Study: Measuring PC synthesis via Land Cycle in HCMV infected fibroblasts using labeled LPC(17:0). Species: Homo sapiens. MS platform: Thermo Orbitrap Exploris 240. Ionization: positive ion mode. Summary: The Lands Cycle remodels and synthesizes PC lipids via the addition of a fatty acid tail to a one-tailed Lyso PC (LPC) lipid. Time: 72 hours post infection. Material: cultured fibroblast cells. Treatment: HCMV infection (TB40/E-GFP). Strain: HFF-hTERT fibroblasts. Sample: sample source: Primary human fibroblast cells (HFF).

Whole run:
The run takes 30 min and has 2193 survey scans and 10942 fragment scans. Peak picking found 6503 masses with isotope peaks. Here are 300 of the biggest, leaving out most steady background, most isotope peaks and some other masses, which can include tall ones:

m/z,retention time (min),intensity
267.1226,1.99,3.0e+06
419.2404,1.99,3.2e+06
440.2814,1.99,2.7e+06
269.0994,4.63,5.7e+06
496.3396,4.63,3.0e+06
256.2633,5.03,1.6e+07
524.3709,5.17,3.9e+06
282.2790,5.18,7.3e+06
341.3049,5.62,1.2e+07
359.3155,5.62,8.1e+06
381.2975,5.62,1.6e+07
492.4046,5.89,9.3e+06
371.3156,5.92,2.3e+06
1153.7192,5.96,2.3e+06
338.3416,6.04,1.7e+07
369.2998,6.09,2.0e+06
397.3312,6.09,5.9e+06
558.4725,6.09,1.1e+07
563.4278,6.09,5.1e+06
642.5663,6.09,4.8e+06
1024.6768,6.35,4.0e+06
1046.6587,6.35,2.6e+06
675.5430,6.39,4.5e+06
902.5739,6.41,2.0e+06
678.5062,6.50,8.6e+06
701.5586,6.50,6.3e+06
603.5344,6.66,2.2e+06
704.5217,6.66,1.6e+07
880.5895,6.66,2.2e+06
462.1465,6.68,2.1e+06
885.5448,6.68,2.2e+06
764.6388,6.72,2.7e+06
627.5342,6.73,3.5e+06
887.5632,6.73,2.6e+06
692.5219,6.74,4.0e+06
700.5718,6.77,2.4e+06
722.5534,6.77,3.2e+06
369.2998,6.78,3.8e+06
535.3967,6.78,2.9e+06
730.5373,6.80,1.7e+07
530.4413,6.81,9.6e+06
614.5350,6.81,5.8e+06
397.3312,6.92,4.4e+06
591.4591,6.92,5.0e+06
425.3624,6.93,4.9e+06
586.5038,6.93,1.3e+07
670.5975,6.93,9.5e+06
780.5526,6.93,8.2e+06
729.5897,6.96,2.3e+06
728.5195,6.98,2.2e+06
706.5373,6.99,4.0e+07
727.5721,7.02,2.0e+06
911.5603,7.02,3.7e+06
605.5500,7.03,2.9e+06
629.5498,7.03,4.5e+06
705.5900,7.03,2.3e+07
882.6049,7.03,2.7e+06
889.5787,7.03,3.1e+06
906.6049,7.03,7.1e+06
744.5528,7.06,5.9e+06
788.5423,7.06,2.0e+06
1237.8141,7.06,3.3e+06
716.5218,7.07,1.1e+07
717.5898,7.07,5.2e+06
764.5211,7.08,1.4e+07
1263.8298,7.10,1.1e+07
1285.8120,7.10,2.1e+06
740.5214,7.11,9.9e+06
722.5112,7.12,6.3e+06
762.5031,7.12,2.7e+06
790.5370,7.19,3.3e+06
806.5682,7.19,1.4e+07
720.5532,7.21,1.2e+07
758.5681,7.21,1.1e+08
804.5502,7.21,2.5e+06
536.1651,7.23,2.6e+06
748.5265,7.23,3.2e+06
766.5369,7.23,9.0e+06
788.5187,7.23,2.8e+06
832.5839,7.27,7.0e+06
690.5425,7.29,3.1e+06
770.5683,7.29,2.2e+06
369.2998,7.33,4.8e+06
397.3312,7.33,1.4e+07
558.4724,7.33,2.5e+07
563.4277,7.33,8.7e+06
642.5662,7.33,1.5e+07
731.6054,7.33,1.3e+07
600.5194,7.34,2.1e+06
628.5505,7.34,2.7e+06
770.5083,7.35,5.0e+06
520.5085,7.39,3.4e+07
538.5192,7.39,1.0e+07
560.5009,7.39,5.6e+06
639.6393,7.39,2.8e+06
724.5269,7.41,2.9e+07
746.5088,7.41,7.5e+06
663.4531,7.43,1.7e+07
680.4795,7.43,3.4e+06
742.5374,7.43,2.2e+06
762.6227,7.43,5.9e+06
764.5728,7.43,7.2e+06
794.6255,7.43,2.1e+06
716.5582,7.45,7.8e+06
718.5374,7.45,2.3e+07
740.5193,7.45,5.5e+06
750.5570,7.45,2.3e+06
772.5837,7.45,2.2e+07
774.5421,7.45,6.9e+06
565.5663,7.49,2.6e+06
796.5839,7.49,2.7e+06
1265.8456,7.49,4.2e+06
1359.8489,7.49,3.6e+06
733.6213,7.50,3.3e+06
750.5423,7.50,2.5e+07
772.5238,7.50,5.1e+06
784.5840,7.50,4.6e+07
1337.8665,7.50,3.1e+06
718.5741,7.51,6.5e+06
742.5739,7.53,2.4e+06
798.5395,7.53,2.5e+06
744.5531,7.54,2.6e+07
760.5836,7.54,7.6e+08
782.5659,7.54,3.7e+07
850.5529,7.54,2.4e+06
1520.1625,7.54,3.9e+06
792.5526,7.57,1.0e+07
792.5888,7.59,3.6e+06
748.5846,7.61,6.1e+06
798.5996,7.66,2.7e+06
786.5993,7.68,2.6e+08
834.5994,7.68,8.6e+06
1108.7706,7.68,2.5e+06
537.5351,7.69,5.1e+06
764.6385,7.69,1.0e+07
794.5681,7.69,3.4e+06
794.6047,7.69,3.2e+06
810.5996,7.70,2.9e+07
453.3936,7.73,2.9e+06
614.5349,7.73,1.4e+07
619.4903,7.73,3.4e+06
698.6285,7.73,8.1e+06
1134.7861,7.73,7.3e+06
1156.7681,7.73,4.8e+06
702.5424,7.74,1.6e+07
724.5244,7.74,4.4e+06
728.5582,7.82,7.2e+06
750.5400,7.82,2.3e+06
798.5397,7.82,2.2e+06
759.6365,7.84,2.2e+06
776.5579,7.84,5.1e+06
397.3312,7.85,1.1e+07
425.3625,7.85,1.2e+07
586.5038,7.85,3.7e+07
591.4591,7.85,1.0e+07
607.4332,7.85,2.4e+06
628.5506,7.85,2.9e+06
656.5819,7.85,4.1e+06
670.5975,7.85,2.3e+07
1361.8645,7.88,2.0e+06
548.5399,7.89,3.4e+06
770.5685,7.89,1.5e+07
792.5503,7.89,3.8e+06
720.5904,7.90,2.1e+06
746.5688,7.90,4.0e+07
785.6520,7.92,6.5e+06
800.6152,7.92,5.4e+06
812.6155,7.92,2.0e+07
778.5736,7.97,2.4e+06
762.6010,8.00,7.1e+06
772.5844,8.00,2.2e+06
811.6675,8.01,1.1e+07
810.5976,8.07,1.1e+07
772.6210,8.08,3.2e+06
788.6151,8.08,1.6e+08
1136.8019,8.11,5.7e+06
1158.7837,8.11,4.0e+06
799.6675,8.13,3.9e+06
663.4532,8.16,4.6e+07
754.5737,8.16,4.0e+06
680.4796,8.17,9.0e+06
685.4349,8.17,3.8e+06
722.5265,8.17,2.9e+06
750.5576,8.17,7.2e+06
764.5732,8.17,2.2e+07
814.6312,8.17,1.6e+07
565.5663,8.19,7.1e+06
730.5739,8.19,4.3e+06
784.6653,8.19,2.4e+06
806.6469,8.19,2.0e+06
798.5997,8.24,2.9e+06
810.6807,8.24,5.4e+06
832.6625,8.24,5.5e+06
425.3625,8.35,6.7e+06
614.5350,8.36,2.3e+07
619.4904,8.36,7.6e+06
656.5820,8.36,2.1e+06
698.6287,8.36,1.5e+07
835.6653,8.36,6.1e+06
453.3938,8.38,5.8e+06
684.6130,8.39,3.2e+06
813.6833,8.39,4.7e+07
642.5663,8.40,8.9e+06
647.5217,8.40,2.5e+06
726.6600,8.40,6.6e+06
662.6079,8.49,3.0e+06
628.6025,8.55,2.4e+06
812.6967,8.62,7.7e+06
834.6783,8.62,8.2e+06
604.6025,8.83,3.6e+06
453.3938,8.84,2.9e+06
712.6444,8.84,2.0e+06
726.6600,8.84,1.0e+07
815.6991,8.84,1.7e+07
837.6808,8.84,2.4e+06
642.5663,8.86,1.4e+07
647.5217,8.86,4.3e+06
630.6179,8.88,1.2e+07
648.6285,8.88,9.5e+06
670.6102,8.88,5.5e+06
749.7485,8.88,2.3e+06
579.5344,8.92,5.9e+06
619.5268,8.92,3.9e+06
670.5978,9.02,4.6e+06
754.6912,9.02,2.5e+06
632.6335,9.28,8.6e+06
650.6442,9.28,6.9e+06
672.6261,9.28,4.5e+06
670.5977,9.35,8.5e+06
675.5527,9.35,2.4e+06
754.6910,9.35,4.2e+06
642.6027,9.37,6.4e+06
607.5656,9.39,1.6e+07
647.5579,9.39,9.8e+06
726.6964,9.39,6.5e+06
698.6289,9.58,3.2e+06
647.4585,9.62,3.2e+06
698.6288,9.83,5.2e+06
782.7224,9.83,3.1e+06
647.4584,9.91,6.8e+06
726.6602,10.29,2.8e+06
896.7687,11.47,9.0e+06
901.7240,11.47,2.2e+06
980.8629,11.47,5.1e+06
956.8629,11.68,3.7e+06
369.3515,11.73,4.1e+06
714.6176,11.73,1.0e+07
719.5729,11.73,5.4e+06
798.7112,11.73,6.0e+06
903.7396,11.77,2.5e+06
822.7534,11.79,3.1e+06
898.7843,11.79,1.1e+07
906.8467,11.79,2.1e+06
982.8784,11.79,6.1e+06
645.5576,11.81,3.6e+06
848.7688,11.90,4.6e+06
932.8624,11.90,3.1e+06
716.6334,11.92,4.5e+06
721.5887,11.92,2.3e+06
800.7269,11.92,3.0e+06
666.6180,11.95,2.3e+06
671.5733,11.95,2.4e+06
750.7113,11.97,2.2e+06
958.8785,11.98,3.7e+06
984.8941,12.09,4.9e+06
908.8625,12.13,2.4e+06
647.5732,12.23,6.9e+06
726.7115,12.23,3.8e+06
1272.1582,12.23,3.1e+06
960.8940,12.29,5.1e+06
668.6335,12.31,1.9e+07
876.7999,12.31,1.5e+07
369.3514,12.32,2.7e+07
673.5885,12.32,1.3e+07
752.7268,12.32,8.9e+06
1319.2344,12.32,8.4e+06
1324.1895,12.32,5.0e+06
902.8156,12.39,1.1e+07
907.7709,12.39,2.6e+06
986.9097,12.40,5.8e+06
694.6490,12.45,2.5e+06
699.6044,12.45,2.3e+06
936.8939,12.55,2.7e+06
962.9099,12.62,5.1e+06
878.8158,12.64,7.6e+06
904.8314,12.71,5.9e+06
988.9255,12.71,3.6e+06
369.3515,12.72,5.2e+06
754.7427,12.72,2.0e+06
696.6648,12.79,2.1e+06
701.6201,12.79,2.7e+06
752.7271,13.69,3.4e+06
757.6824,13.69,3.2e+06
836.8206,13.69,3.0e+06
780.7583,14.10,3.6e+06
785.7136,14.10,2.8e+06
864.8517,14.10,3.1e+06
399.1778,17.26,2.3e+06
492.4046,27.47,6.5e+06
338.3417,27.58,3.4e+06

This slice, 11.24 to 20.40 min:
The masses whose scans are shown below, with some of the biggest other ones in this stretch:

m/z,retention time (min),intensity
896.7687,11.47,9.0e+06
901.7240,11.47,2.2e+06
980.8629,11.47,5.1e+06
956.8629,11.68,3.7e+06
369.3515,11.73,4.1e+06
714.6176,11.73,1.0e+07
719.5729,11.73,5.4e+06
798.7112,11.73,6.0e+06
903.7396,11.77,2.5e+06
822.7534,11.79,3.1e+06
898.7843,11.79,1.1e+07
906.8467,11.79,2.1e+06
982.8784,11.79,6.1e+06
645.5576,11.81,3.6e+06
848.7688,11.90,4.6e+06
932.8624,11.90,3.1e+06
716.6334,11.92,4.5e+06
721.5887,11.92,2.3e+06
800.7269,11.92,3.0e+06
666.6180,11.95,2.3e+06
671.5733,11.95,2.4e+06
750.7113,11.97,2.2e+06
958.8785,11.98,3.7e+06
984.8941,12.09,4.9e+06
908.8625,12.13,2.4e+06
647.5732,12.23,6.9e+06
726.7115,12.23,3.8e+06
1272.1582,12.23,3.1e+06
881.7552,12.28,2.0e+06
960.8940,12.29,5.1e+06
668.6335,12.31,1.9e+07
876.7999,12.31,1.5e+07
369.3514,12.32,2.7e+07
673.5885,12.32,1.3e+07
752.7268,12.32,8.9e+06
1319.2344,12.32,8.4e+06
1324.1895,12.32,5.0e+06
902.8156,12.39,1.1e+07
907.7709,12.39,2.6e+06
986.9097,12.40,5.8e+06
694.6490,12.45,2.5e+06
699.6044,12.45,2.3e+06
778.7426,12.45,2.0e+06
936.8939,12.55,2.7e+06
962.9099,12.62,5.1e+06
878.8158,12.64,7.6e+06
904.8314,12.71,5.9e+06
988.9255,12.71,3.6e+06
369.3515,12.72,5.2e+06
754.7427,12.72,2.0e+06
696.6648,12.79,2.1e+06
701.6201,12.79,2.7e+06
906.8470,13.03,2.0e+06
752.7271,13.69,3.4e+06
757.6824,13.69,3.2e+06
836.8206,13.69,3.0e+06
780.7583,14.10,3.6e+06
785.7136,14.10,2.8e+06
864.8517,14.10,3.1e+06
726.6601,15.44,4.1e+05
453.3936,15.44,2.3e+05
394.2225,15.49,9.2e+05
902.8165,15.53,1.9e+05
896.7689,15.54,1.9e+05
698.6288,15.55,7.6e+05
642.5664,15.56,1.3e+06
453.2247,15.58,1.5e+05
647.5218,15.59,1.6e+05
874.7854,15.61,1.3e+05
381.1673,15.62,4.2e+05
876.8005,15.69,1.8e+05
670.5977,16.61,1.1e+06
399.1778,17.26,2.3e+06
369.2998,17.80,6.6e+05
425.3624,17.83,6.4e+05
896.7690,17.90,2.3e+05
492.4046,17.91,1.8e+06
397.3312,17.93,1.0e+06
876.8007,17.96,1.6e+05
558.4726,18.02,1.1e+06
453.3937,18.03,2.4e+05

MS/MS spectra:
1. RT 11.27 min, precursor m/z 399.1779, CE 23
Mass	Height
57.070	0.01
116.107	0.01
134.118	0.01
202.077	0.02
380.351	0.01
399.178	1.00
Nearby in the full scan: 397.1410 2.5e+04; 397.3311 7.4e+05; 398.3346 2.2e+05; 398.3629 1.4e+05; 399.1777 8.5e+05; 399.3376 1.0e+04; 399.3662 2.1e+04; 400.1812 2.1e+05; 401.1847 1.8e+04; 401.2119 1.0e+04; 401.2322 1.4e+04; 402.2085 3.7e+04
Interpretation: Tentative composition C21H28NaO6+. Another ion of the same compound would help confirm this.

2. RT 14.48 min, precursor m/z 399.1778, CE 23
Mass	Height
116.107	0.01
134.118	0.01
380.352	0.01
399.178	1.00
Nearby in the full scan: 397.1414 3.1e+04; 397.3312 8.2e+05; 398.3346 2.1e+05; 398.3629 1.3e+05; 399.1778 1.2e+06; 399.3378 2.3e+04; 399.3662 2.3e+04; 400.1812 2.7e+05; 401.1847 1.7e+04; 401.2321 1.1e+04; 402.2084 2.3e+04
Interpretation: Tentative composition C21H28NaO6+. Another ion of the same compound would help confirm this.

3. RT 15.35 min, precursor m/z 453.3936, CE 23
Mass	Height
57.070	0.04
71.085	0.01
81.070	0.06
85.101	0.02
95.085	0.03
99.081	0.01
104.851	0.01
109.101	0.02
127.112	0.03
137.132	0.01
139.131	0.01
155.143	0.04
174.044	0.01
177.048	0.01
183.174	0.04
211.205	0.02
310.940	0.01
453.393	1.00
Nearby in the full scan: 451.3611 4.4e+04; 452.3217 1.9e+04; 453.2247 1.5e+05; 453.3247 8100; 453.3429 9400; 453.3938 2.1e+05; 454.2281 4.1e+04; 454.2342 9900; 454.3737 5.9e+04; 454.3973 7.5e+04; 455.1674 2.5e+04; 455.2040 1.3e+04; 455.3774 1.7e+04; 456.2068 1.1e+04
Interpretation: Composition C28H53O4+; not identified further. May be an in-source fragment. (p = 0.94).
Annotated peaks: 453.393 C28H53O4+ (precursor) | 211.205 C14H27O+ | 183.174 C12H23O+ | 155.143 C10H19O+ | 137.132 C10H17+ | 127.112 C8H15O+ | 109.101 C8H13+ | 99.081 C6H11O+ | 95.085 C7H11+ | 85.101 C6H13+ | 81.070 C6H9+ | 71.085 C5H11+ | 57.070 C4H9+

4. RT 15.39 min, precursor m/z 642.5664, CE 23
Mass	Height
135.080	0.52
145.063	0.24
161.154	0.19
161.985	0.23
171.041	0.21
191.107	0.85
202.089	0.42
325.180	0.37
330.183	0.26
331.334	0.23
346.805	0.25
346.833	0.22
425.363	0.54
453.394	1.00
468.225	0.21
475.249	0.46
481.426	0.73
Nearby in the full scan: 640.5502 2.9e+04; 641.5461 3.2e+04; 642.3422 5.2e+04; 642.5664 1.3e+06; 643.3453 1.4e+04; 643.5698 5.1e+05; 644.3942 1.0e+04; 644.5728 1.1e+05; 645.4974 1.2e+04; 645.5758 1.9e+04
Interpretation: Tentative composition C38H76NO6+.
Annotated peaks: 481.426 C30H57O4+ | 453.394 C28H53O4+ | 425.363 C26H49O4+ | 191.107 C12H15O2+ | 161.154 C9H21O2+ | 135.080 C9H11O+

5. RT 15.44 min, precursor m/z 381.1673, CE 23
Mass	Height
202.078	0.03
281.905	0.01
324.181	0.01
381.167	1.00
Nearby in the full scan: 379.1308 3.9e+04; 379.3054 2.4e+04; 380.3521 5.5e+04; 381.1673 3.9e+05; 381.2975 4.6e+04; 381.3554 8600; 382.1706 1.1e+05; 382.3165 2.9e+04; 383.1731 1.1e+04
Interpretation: Tentative composition C21H26NaO5+. Another ion of the same compound would help confirm this. (p = 0.80).
Annotated peaks: 381.167 C21H26NaO5+ (precursor) | 202.078 C16H10+•

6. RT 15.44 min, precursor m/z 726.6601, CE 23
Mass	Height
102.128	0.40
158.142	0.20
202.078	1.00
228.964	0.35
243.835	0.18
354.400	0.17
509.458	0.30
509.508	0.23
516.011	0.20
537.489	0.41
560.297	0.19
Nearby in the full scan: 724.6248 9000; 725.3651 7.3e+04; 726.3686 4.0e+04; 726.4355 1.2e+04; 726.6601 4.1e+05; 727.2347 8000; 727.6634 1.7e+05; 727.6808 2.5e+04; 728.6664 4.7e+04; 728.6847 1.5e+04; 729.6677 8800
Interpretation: Composition C44H88NO6+; not identified further.

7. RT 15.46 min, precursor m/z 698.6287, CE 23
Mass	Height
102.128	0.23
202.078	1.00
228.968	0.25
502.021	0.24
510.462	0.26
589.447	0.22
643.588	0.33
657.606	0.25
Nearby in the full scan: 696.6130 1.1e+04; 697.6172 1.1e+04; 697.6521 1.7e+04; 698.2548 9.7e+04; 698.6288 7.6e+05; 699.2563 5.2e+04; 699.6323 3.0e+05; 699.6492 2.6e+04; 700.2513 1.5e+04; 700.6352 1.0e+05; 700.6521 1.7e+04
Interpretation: Composition C42H84NO6+; not identified further. A better scan would help confirm this.

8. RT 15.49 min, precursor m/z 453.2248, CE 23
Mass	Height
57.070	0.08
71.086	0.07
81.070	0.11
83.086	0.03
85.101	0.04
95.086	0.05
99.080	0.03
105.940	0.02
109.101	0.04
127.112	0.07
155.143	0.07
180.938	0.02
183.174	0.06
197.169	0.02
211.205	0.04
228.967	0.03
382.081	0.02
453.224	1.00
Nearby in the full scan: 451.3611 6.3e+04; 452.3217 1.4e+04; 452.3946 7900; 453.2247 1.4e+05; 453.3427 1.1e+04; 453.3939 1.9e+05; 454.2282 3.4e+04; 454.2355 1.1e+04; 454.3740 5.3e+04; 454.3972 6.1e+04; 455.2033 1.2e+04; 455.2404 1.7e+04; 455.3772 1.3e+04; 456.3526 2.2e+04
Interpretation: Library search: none. Ranked ion formulas (unconfirmed): C25H34NaO6+, score 0.34. The spectrum may be mixed.

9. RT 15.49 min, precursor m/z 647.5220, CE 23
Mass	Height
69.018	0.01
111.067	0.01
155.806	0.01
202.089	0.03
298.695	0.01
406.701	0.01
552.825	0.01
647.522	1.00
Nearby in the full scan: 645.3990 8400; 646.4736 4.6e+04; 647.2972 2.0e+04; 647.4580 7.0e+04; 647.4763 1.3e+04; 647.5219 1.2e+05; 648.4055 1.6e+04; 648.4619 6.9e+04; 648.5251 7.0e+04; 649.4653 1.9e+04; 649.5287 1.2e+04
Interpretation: Composition C38H72NaO6+; not identified further. Another ion of the same compound would help confirm this.

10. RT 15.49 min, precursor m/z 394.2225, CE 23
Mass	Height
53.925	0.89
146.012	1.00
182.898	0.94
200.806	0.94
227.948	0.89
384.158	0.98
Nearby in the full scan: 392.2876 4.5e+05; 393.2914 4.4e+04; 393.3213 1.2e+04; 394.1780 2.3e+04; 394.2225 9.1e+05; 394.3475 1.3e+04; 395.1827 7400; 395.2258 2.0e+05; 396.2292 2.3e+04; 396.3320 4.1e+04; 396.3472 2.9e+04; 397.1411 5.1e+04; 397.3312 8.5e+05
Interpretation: Tentative composition C21H32NO6+. A better scan would help confirm this.

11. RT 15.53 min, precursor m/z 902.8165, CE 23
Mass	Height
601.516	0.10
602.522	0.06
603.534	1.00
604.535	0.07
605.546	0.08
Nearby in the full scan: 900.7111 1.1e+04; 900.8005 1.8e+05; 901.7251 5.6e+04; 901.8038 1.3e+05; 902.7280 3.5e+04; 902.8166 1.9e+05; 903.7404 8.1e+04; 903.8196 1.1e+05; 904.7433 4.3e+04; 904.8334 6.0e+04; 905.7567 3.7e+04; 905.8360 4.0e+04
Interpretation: triacylglycerol; TG 54:3; C57H104O6; [M+NH4]+.
Annotated peaks: 603.534 C39H71O4+

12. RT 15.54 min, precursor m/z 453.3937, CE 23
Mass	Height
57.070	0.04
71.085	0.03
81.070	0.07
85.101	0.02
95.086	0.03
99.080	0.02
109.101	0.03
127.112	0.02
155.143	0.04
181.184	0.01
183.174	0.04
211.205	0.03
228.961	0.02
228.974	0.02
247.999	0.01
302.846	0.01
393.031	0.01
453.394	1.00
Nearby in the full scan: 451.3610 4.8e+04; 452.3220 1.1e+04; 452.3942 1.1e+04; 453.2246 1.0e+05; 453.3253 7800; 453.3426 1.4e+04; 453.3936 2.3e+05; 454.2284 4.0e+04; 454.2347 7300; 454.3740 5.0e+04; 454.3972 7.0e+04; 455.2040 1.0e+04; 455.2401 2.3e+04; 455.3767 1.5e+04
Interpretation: Composition C28H53O4+; not identified further. May be an in-source fragment. (p = 0.94).
Annotated peaks: 453.394 C28H53O4+ (precursor) | 211.205 C14H27O+ | 183.174 C12H23O+ | 155.143 C10H19O+ | 127.112 C8H15O+ | 109.101 C8H13+ | 99.080 C6H11O+ | 95.086 C7H11+ | 85.101 C6H13+ | 81.070 C6H9+ | 71.085 C5H11+ | 57.070 C4H9+

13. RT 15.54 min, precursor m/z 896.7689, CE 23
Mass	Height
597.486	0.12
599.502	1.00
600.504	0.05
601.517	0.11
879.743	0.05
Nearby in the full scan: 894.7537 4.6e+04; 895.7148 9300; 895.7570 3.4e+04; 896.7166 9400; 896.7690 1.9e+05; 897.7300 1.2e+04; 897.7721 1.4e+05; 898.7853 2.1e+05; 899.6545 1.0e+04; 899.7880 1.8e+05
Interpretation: triacylglycerol; TG 54:6; C57H98O6; [M+NH4]+.
Annotated peaks: 879.743 C57H99O6+ | 601.517 C39H69O4+ | 599.502 C39H67O4+ | 597.486 C39H65O4+

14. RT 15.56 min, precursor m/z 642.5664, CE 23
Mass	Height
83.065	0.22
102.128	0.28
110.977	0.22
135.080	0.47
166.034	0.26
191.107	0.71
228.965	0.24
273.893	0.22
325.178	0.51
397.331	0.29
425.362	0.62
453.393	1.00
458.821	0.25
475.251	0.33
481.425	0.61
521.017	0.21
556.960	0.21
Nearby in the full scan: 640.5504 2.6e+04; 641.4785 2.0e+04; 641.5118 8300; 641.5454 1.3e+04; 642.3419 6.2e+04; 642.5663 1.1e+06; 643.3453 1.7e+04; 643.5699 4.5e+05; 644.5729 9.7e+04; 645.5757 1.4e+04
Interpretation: Composition C38H76NO6+; not identified further. (p = 1.00).
Annotated peaks: 481.425 C30H57O4+ | 453.393 C28H53O4+ | 425.362 C26H49O4+ | 397.331 C24H45O4+ | 191.107 C12H15O2+ | 166.034 C4H8NO6+ | 135.080 C9H11O+

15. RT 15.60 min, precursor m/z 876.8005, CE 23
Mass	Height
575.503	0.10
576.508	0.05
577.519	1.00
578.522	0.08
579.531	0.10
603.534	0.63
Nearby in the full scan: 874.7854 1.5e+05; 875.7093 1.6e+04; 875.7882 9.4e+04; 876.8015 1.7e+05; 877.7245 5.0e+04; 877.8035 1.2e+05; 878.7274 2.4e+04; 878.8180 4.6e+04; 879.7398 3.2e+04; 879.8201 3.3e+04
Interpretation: [M+NH4]+ of TG 52:2, C55H102O6 (rule-based lipid annotation).
Annotated peaks: 603.534 C39H71O4+ | 577.519 C37H69O4+ | 575.503 C37H67O4+

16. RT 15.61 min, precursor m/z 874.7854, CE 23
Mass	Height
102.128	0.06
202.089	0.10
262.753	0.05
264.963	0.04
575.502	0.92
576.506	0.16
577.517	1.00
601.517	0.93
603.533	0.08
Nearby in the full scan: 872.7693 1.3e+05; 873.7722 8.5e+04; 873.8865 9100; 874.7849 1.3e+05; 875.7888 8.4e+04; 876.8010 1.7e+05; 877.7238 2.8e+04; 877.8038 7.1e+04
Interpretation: Level 3: TG 52:3 | C55H100O6 | [M+NH4]+.
Annotated peaks: 603.533 C39H71O4+ | 601.517 C39H69O4+ | 575.502 C37H67O4+ | 102.128 C6H16N+

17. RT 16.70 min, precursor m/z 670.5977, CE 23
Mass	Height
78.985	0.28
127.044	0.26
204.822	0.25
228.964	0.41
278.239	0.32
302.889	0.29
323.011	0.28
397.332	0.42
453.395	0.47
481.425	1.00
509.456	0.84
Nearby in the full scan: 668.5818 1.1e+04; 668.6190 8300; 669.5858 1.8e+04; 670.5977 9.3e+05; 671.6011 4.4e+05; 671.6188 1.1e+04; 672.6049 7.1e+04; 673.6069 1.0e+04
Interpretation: Ion C40H80NO6+, likely [M+NH4]+ of C40H76O6; structure open. (p = 0.93).
Annotated peaks: 509.456 C32H61O4+ | 481.425 C30H57O4+ | 453.395 C28H53O4+ | 397.332 C24H45O4+

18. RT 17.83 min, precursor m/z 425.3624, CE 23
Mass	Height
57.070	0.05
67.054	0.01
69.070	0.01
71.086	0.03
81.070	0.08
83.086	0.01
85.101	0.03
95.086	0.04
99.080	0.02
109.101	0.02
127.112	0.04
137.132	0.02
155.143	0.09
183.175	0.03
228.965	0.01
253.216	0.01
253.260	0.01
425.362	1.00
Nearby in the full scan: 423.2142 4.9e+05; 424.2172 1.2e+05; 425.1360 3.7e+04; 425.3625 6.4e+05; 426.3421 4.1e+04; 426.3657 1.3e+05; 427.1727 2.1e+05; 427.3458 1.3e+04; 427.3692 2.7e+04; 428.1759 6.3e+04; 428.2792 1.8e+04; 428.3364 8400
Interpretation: Composition C26H49O4+; not identified further. May be an in-source fragment. (p = 1.00).
Annotated peaks: 425.362 C26H49O4+ (precursor) | 253.216 C16H29O2+ | 183.175 C12H23O+ | 155.143 C10H19O+ | 137.132 C10H17+ | 127.112 C8H15O+ | 109.101 C8H13+ | 99.080 C6H11O+ | 95.086 C7H11+ | 85.101 C6H13+ | 83.086 C6H11+ | 81.070 C6H9+ | 71.086 C5H11+ | 69.070 C5H9+ | 67.054 C5H7+ | 57.070 C4H9+

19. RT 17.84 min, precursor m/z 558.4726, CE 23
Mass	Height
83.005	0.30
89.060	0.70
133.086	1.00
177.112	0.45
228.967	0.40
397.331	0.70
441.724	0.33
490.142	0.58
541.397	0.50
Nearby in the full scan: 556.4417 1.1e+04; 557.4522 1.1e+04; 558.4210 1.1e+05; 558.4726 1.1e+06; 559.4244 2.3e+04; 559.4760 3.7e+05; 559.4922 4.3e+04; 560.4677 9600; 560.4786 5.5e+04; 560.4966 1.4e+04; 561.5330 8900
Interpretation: Ion C32H64NO6+, likely [M+NH4]+ of C32H60O6; structure open. (p = 0.97).
Annotated peaks: 397.331 C24H45O4+

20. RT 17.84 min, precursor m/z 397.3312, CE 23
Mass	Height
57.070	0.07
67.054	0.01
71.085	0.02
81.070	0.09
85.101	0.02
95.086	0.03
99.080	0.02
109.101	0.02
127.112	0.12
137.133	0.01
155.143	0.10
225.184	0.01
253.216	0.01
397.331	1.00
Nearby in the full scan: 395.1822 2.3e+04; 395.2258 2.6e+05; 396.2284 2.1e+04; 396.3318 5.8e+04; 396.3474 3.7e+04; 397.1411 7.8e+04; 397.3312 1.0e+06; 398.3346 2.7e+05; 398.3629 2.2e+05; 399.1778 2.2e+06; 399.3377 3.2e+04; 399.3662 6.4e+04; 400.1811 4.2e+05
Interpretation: Composition C24H45O4+; not identified further. (p = 0.99). Class: Fatty Acyls. May be an in-source fragment.
Annotated peaks: 397.331 C24H45O4+ (precursor) | 253.216 C16H29O2+ | 225.184 C14H25O2+ | 155.143 C10H19O+ | 137.133 C10H17+ | 127.112 C8H15O+ | 109.101 C8H13+ | 99.080 C6H11O+ | 95.086 C7H11+ | 85.101 C6H13+ | 81.070 C6H9+ | 71.085 C5H11+ | 67.054 C5H7+ | 57.070 C4H9+

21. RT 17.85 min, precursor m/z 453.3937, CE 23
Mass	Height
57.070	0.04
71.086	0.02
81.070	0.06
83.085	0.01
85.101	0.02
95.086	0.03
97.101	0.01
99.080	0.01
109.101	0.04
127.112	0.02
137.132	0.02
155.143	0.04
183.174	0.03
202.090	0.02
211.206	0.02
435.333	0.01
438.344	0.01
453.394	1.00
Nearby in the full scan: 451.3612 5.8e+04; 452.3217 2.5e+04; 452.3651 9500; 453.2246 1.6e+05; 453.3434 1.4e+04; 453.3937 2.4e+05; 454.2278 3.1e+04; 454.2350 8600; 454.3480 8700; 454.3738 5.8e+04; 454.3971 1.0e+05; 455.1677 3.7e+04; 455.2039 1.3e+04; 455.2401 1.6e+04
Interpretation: Composition C28H53O4+; not identified further. May be an in-source fragment. (p = 0.94).
Annotated peaks: 453.394 C28H53O4+ (precursor) | 211.206 C14H27O+ | 183.174 C12H23O+ | 155.143 C10H19O+ | 137.132 C10H17+ | 127.112 C8H15O+ | 109.101 C8H13+ | 99.080 C6H11O+ | 97.101 C7H13+ | 95.086 C7H11+ | 85.101 C6H13+ | 83.085 C6H11+ | 81.070 C6H9+ | 71.086 C5H11+ | 57.070 C4H9+

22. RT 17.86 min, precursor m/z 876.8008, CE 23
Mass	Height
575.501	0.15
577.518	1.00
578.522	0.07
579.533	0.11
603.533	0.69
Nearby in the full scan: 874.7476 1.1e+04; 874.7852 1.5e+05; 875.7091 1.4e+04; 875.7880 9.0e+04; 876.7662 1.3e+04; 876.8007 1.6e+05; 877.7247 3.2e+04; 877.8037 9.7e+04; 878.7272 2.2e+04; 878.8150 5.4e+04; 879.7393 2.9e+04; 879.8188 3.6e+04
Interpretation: [M+NH4]+ of TG 52:2, C55H102O6 (rule-based lipid annotation).
Annotated peaks: 603.533 C39H71O4+ | 579.533 C37H71O4+ | 577.518 C37H69O4+

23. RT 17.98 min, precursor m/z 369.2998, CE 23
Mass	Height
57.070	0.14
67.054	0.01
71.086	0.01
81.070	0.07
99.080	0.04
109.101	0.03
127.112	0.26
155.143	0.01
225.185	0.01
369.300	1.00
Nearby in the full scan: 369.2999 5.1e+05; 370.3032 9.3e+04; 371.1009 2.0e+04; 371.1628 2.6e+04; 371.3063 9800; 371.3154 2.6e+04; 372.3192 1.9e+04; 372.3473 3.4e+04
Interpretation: Composition C22H41O4+; not identified further. (p = 1.00). Class: Fatty Acyls.
Annotated peaks: 369.300 C22H41O4+ (precursor) | 225.185 C14H25O2+ | 155.143 C10H19O+ | 127.112 C8H15O+ | 109.101 C8H13+ | 99.080 C6H11O+ | 81.070 C6H9+ | 71.086 C5H11+ | 67.054 C5H7+ | 57.070 C4H9+

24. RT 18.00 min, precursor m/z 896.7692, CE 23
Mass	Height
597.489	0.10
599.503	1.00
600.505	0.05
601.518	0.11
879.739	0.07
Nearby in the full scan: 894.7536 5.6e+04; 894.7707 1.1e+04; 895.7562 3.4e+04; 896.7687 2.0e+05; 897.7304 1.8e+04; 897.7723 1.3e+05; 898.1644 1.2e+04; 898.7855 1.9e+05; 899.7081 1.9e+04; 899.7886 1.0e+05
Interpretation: [M+NH4]+ of TG 54:6, C57H98O6 (rule-based lipid annotation).
Annotated peaks: 601.518 C39H69O4+ | 599.503 C39H67O4+ | 597.489 C39H65O4+

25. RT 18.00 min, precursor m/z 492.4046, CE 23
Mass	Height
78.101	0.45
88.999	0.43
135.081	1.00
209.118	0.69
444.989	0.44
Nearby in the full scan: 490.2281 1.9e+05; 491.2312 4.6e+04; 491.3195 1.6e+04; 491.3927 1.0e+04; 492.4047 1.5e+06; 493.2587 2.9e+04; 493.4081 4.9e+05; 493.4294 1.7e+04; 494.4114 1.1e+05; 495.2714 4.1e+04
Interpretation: Composition C30H54NO4+; not identified further. (p = 0.92).
Annotated peaks: 209.118 C12H17O3+ | 135.081 C9H11O+

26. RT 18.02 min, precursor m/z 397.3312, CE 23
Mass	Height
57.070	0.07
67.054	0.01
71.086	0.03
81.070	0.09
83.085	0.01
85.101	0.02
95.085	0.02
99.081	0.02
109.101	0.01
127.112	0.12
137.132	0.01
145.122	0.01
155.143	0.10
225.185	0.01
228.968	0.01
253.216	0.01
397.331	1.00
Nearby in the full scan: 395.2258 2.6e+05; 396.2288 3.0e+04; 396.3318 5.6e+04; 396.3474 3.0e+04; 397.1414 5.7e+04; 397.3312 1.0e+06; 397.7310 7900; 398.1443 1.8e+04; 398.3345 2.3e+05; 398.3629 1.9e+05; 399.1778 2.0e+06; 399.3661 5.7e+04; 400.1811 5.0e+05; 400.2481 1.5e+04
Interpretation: Composition C24H45O4+; not identified further. (p = 0.99). Class: Fatty Acyls. May be an in-source fragment.
Annotated peaks: 397.331 C24H45O4+ (precursor) | 253.216 C16H29O2+ | 225.185 C14H25O2+ | 155.143 C10H19O+ | 145.122 C8H17O2+ | 137.132 C10H17+ | 127.112 C8H15O+ | 109.101 C8H13+ | 99.081 C6H11O+ | 95.085 C7H11+ | 85.101 C6H13+ | 83.085 C6H11+ | 81.070 C6H9+ | 71.086 C5H11+ | 67.054 C5H7+ | 57.070 C4H9+

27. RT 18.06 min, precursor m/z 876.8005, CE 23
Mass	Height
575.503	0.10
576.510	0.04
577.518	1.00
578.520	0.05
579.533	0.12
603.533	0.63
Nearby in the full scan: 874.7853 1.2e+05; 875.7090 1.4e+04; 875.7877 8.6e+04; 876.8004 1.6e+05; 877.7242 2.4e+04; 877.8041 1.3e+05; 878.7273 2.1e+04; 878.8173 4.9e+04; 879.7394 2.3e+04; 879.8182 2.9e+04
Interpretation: Level 3: TG 52:2 | C55H102O6 | [M+NH4]+.
Annotated peaks: 579.533 C37H71O4+ | 577.518 C37H69O4+ | 575.503 C37H67O4+

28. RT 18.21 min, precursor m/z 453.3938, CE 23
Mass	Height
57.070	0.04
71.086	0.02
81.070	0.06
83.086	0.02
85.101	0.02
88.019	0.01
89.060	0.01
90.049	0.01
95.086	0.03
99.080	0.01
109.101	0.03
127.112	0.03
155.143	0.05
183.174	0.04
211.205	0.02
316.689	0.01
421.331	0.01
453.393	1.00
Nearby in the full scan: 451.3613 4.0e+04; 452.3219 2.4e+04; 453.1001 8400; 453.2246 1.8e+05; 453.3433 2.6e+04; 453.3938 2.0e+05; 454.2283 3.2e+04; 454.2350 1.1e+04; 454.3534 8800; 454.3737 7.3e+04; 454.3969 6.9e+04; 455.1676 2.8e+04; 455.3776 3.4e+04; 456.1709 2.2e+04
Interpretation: Composition C28H53O4+; not identified further. May be an in-source fragment. (p = 0.94).
Annotated peaks: 453.393 C28H53O4+ (precursor) | 211.205 C14H27O+ | 183.174 C12H23O+ | 155.143 C10H19O+ | 127.112 C8H15O+ | 109.101 C8H13+ | 99.080 C6H11O+ | 95.086 C7H11+ | 85.101 C6H13+ | 83.086 C6H11+ | 81.070 C6H9+ | 71.086 C5H11+ | 57.070 C4H9+

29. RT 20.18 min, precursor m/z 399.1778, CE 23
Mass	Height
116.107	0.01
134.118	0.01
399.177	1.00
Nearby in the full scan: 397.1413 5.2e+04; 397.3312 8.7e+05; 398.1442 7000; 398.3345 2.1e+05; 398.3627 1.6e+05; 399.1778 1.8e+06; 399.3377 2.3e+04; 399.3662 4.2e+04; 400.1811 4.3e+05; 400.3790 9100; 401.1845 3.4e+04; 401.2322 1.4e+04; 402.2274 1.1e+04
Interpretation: Tentative composition C21H28NaO6+. Another ion of the same compound would help confirm this.

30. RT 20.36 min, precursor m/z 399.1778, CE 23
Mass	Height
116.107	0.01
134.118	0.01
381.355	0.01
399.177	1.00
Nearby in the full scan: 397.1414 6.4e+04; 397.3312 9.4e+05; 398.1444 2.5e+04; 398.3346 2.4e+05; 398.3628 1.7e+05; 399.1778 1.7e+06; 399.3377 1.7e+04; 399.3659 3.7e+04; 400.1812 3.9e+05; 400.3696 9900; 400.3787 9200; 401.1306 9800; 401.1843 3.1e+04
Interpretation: Tentative composition C21H28NaO6+. Another ion of the same compound would help confirm this.

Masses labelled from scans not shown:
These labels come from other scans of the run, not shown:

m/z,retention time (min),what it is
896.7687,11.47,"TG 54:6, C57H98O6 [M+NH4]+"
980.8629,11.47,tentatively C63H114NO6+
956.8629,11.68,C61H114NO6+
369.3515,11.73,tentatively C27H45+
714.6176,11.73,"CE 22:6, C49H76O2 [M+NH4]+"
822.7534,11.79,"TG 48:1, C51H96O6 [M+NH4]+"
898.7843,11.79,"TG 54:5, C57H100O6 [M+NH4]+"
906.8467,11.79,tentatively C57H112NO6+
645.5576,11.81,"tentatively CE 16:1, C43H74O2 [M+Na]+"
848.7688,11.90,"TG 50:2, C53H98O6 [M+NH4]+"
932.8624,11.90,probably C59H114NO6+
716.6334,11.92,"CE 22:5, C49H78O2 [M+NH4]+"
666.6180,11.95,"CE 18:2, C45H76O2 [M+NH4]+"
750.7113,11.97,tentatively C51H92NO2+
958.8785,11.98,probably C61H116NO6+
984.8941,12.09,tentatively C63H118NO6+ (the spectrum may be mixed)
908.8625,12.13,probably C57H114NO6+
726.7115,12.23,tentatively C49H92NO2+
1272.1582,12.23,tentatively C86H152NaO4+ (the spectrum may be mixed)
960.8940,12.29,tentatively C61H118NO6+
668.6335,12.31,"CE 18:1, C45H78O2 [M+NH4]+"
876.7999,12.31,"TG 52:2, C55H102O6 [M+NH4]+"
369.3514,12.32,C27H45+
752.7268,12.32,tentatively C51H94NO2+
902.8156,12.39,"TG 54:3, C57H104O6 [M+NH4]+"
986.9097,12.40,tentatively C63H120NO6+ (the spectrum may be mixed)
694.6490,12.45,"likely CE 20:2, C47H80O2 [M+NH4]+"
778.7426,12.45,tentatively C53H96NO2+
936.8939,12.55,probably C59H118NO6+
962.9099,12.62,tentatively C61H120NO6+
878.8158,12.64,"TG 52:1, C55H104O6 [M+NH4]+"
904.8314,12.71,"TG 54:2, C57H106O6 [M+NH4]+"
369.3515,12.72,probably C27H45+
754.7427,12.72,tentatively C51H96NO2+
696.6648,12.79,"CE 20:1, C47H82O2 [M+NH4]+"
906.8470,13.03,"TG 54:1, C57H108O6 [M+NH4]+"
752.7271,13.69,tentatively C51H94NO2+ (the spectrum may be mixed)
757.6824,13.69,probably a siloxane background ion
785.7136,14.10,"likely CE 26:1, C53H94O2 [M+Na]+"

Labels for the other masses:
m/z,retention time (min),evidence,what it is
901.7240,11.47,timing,probably [M+Na]+ of the molecule that gives 896.7687 (TG 54:6)
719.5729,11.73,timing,probably [M+Na]+ of the molecule that gives 714.6176 (CE 22:6)
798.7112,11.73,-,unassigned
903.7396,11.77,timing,probably [M+Na]+ of the molecule that gives 898.7843 (TG 54:5)
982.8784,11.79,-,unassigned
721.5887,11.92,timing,probably [M+Na]+ of the molecule that gives 716.6334 (CE 22:5)
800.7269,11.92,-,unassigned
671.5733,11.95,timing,probably [M+Na]+ of the molecule that gives 666.6180 (CE 18:2)
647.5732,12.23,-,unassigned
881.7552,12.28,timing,probably [M+Na]+ of the molecule that gives 876.7999 (TG 52:2)
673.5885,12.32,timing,probably [M+Na]+ of the molecule that gives 668.6335 (CE 18:1)
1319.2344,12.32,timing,probably [2M+NH4]+ of the molecule that gives 668.6335 (CE 18:1)
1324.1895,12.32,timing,probably [2M+Na]+ of the molecule that gives 668.6335 (CE 18:1)
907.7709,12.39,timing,probably [M+Na]+ of the molecule that gives 902.8156 (TG 54:3)
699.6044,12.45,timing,probably [M+Na]+ of the molecule that gives 694.6490 (likely CE 20:2)
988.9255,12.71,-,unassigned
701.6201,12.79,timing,probably [M+Na]+ of the molecule that gives 696.6648 (CE 20:1)
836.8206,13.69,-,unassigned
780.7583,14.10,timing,probably [M+NH4]+ of the molecule that gives 785.7136 (likely CE 26:1)
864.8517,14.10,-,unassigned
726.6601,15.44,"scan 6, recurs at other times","probably C44H88NO6+ (perhaps background, or a peak's tail)"
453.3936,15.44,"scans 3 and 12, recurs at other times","C28H53O4+ (perhaps background, or a peak's tail)"
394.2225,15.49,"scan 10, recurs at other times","tentatively C21H32NO6+ (perhaps background, or a peak's tail)"
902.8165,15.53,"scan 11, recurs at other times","TG 54:3, C57H104O6 [M+NH4]+ (perhaps background, or a peak's tail)"
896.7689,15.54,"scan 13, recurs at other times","TG 54:6, C57H98O6 [M+NH4]+ (perhaps background, or a peak's tail)"
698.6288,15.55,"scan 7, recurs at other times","probably C42H84NO6+ (perhaps background, or a peak's tail)"
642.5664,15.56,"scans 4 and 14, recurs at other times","tentatively C38H76NO6+ (perhaps background, or a peak's tail)"
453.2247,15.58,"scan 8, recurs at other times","unassigned (perhaps background, or a peak's tail)"
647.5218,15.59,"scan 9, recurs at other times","probably C38H72NaO6+ (perhaps background, or a peak's tail)"
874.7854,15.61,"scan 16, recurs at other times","TG 52:3, C55H100O6 [M+NH4]+ (perhaps background, or a peak's tail)"
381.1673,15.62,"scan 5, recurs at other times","tentatively C21H26NaO5+ (perhaps background, or a peak's tail)"
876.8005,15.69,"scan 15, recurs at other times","TG 52:2, C55H102O6 [M+NH4]+ (perhaps background, or a peak's tail)"
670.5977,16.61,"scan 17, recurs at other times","probably C40H76O6 [M+NH4]+ (perhaps background, or a peak's tail)"
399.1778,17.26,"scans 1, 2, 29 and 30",tentatively C21H28NaO6+
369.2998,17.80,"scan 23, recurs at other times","C22H41O4+ (perhaps background, or a peak's tail)"
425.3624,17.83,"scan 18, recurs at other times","C26H49O4+ (perhaps background, or a peak's tail)"
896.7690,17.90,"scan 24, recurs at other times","TG 54:6, C57H98O6 [M+NH4]+ (perhaps background, or a peak's tail)"
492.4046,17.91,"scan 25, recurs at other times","C30H54NO4+ (perhaps background, or a peak's tail)"
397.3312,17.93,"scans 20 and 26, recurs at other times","C24H45O4+ (perhaps background, or a peak's tail)"
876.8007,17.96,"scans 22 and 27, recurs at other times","TG 52:2, C55H102O6 [M+NH4]+ (perhaps background, or a peak's tail)"
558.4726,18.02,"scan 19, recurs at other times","probably C32H60O6 [M+NH4]+ (perhaps background, or a peak's tail)"
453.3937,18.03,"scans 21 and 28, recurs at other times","C28H53O4+ (perhaps background, or a peak's tail)"

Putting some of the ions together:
- At 11.47 min, 2 masses probably come from one molecule, TG 54:6 (C57H98O6): 896.7687 [M+NH4]+ and 901.7240 [M+Na]+.
- At 11.73 min, 2 masses probably come from one molecule, CE 22:6 (C49H76O2): 714.6176 [M+NH4]+ and 719.5729 [M+Na]+.
- At 11.79 min, 2 masses probably come from one molecule, TG 54:5 (C57H100O6): 898.7843 [M+NH4]+ and 903.7396 [M+Na]+.
- At 11.92 min, 2 masses probably come from one molecule, CE 22:5 (C49H78O2): 716.6334 [M+NH4]+ and 721.5887 [M+Na]+.
- At 11.95 min, 2 masses probably come from one molecule, CE 18:2 (C45H76O2): 666.6180 [M+NH4]+ and 671.5733 [M+Na]+.
- At 12.31 min, 4 masses probably come from one molecule, CE 18:1 (C45H78O2): 668.6335 [M+NH4]+, 673.5885 [M+Na]+, 1324.1895 [2M+Na]+ and 1319.2344 [2M+NH4]+.
- At 12.31 min, 2 masses probably come from one molecule, TG 52:2 (C55H102O6): 876.7999 [M+NH4]+ and 881.7552 [M+Na]+.
- At 12.39 min, 2 masses probably come from one molecule, TG 54:3 (C57H104O6): 902.8156 [M+NH4]+ and 907.7709 [M+Na]+.
- At 12.45 min, 2 masses probably come from one molecule, likely CE 20:2 (C47H80O2): 694.6490 [M+NH4]+ and 699.6044 [M+Na]+.
- At 12.79 min, 2 masses probably come from one molecule, CE 20:1 (C47H82O2): 696.6648 [M+NH4]+ and 701.6201 [M+Na]+.
- At 14.10 min, 2 masses probably come from one molecule, likely CE 26:1 (C53H94O2): 785.7136 [M+Na]+ and 780.7583 [M+NH4]+.